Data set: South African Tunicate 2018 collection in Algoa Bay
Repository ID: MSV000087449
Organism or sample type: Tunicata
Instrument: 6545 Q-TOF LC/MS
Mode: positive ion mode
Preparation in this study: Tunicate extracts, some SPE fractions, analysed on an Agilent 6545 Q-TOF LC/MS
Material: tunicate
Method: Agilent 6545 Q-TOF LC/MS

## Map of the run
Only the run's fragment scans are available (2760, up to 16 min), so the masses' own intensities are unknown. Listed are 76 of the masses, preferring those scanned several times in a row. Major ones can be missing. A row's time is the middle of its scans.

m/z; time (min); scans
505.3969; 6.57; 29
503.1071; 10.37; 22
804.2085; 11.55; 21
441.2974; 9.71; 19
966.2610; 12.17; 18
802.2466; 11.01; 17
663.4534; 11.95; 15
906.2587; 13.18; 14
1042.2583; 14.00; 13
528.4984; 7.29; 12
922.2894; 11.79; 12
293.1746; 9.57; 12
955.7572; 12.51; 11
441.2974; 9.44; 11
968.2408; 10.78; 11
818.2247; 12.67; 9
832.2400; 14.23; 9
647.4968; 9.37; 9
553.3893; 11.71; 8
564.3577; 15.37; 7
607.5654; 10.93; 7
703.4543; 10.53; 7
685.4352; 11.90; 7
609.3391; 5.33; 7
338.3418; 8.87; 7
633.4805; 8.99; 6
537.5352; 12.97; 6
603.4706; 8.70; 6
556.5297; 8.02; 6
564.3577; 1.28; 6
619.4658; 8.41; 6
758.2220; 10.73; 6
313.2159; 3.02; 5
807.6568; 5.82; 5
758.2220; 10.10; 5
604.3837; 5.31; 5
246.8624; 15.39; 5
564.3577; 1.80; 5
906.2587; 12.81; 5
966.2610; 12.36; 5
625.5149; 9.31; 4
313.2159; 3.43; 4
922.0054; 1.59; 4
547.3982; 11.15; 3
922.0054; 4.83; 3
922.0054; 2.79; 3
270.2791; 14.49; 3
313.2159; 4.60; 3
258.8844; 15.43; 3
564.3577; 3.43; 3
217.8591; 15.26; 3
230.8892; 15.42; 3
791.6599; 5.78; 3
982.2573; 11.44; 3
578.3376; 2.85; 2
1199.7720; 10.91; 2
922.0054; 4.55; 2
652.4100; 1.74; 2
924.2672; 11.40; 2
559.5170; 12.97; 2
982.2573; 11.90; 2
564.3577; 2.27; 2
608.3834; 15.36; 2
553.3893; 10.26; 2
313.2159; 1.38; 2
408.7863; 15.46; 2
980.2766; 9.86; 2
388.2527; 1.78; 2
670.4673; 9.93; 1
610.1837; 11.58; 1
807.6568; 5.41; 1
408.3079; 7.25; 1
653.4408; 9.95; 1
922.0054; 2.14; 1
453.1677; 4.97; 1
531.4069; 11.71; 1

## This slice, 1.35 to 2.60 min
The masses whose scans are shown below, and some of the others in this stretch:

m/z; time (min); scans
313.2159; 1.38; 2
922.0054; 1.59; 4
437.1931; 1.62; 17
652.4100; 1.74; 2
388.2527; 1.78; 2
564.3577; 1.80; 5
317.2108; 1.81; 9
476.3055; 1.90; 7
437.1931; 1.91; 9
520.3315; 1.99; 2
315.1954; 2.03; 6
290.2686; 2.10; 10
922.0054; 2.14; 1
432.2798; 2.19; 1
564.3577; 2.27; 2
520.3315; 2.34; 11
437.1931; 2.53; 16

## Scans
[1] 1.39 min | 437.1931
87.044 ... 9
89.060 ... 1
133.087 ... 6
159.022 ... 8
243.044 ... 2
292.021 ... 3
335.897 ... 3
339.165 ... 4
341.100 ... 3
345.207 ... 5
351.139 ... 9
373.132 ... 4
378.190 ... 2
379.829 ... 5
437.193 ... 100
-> Ion formula probably C24H30NaO6+. This scan alone may not settle the call.

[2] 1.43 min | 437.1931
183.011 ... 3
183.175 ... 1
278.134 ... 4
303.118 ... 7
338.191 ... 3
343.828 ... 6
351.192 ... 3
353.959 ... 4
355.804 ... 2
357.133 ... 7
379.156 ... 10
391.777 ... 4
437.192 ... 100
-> Ion formula probably C24H30NaO6+. This scan alone may not settle the call.

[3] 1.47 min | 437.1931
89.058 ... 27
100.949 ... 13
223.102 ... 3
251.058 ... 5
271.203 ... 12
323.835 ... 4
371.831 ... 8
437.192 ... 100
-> Ion formula probably C24H30NaO6+. This scan alone may not settle the call.

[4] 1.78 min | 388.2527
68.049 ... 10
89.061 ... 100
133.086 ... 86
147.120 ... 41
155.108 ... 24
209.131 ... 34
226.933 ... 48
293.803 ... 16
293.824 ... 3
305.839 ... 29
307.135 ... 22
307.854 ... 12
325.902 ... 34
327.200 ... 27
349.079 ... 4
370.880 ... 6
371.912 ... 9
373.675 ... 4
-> Ion formula C16H38NO9+; adduct and structure open. This scan alone may not settle the call. Some main peaks are unassigned, so the spectrum may be mixed.

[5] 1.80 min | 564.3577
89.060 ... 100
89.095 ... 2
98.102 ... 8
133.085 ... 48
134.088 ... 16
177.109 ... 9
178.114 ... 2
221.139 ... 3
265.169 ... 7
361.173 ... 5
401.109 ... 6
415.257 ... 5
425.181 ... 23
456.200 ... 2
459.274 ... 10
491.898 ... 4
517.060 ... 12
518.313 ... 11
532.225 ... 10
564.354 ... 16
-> [M+NH4]+ of C24H50O13, probably dodecaethylene glycol, OCCOCCOCCOCCOCCOCCOCCOCCOCCOCCOCCOCCO.

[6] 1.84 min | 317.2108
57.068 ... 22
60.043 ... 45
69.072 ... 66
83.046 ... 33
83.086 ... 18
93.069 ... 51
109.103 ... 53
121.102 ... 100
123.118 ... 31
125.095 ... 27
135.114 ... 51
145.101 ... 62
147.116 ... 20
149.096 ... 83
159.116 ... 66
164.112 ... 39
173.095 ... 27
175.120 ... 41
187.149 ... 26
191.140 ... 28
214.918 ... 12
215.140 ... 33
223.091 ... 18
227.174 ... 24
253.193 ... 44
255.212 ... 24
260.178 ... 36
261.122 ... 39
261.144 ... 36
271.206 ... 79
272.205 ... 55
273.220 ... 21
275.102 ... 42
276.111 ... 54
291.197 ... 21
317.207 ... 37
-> Ion formula C20H29O3+; adduct and structure open.

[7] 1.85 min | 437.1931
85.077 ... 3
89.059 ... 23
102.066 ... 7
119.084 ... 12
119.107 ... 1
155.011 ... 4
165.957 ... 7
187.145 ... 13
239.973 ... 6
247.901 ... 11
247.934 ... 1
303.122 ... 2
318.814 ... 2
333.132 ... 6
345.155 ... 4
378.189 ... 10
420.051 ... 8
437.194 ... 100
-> Ion formula probably C24H30NaO6+. This scan alone may not settle the call.

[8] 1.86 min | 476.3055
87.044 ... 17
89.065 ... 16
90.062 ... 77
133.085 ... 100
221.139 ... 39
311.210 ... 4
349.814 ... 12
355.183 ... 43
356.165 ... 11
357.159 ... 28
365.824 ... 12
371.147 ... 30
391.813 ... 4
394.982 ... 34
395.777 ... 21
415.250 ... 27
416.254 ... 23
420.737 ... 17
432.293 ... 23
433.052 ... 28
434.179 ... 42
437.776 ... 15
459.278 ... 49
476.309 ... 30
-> [M+NH4]+ of C20H42O11, probably decaethylene glycol, OCCOCCOCCOCCOCCOCCOCCOCCOCCOCCO. Some main peaks are unassigned, so the spectrum may be mixed.

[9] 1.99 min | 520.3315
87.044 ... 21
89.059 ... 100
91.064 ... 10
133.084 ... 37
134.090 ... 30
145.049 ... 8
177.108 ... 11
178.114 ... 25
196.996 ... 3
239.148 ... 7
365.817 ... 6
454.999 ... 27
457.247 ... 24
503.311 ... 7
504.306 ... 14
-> Ion formula C22H50NO12+; adduct and structure open. This scan alone may not settle the call. Some main peaks are unassigned, so the spectrum may be mixed.

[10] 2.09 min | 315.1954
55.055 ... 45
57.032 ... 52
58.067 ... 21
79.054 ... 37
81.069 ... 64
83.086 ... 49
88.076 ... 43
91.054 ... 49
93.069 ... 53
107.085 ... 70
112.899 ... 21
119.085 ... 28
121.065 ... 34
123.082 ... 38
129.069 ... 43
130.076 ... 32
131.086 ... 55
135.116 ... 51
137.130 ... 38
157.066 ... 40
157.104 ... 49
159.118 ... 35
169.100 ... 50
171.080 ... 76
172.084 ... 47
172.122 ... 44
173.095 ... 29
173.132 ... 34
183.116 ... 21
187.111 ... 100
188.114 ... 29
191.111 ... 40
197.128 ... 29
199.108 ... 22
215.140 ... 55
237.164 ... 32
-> Ion formula C20H27O3+; adduct and structure open.
Peaks:
m/z 237.164 C18H21+ (C2H6O3 lost)
m/z 187.111 C13H15O+
m/z 183.116 C14H15+
m/z 173.132 C13H17+
m/z 173.095 C12H13O+
m/z 171.080 C12H11O+
m/z 135.116 C10H15+
m/z 131.086 C10H11+
m/z 129.069 C10H9+
m/z 121.065 C8H9O+
m/z 119.085 C9H11+
m/z 107.085 C8H11+
m/z 93.069 C7H9+
m/z 91.054 C7H7+
m/z 83.086 C6H11+
m/z 81.069 C6H9+
m/z 79.054 C6H7+
m/z 55.055 C4H7+

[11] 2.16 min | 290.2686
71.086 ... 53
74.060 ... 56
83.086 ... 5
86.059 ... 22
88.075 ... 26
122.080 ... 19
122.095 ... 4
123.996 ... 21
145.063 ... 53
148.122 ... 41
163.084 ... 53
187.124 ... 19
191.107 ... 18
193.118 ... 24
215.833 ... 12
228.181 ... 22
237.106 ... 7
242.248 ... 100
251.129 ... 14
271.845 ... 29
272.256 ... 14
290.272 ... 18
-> Ion C16H36NO3+, likely [M+H]+ of C16H35NO3; structure open. Some main peaks are unassigned, so the spectrum may be mixed.

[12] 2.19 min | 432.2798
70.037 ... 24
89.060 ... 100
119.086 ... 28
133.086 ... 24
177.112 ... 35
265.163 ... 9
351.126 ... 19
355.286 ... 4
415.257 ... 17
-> [M+NH4]+ of C18H38O10, probably Nonaethylene glycol, OCCOCCOCCOCCOCCOCCOCCOCCOCCO. Class: Organooxygen compounds.
Candidates for C18H38O10 [M+NH4]+, with the chance of each:
Nonaethylene glycol, OCCOCCOCCOCCOCCOCCOCCOCCOCCO, p=0.83
not listed, p=0.17
Peaks:
m/z 177.112 C8H17O4+ (*CCOCCOCCOCCO)
m/z 133.086 C6H13O3+ (*CCOCCOCCO)
m/z 119.086 C9H11+
m/z 89.060 C4H9O2+ (*CCOCCO)

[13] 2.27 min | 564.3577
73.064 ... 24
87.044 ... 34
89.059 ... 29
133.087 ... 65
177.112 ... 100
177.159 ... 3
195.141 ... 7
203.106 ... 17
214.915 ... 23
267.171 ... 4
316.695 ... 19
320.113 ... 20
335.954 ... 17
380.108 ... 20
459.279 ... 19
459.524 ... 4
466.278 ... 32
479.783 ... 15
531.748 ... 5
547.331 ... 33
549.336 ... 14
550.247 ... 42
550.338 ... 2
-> [M+NH4]+ of C24H50O13, probably dodecaethylene glycol, OCCOCCOCCOCCOCCOCCOCCOCCOCCOCCOCCOCCO.
Candidates for C24H50O13 [M+NH4]+, with the chance of each:
dodecaethylene glycol, OCCOCCOCCOCCOCCOCCOCCOCCOCCOCCOCCOCCO, p=0.87
not listed, p=0.13
Peaks:
m/z 547.331 C24H51O13+ (NH3 lost)
m/z 459.279 C20H43O11+ (*OCCOCCOCCOCCOCCOCCOCCOCCOCCOCCO)
m/z 203.106 C13H15O2+
m/z 177.112 C8H17O4+ (*CCOCCOCCOCCO)
m/z 89.059 C4H9O2+ (*CCOCCO)
m/z 87.044 C4H7O2+
m/z 73.064 C4H9O+

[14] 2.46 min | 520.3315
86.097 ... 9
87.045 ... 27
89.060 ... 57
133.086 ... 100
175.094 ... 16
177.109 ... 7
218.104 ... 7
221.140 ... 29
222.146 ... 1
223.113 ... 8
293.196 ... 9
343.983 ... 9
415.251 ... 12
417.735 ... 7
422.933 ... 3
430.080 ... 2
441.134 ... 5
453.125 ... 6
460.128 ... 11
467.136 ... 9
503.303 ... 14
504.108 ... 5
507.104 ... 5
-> Ion formula probably C22H50NO12+. This scan alone may not settle the call.
Peaks:
m/z 223.113 C16H15O+
m/z 221.140 C13H19NO2+•
m/z 133.086 C6H13O3+
m/z 89.060 C4H9O2+
m/z 87.045 C4H7O2+

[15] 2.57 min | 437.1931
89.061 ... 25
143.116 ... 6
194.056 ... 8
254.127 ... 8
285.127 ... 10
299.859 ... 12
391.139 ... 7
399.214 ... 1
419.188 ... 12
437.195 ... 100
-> Ion formula probably C24H30NaO6+. This scan alone may not settle the call.
Peaks:
m/z 437.195 C24H30NaO6+ (precursor)
m/z 285.127 C21H17O+
m/z 254.127 C15H19NaO2+•

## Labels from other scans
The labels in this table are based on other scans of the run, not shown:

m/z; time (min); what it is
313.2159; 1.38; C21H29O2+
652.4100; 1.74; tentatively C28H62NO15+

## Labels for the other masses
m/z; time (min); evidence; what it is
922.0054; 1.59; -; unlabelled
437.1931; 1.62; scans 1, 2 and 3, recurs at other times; tentatively C24H30NaO6+ (perhaps background, or a peak's tail)
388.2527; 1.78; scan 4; probably C16H38NO9+ (the spectrum may be mixed)
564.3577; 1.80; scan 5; likely dodecaethylene glycol, C24H50O13 [M+NH4]+, usually a lab contaminant
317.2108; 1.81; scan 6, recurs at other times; probably C20H29O3+ (perhaps background, or a peak's tail)
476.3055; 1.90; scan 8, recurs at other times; likely decaethylene glycol, C20H42O11 [M+NH4]+ (the spectrum may be mixed), usually a lab contaminant (perhaps background, or a peak's tail)
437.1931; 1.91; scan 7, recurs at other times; tentatively C24H30NaO6+ (perhaps background, or a peak's tail)
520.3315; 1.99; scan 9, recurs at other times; probably C22H50NO12+ (the spectrum may be mixed) (perhaps background, or a peak's tail)
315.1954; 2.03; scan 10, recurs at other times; C20H27O3+ (perhaps background, or a peak's tail)
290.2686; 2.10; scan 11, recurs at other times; probably C16H35NO3 [M+H]+ (the spectrum may be mixed) (perhaps background, or a peak's tail)
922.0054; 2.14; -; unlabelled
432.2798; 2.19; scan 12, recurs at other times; likely Nonaethylene glycol, C18H38O10 [M+NH4]+, usually a lab contaminant (perhaps background, or a peak's tail)
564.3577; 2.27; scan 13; likely dodecaethylene glycol, C24H50O13 [M+NH4]+, usually a lab contaminant
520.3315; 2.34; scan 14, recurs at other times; tentatively C22H50NO12+ (perhaps background, or a peak's tail)
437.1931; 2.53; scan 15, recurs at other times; tentatively C24H30NaO6+ (perhaps background, or a peak's tail)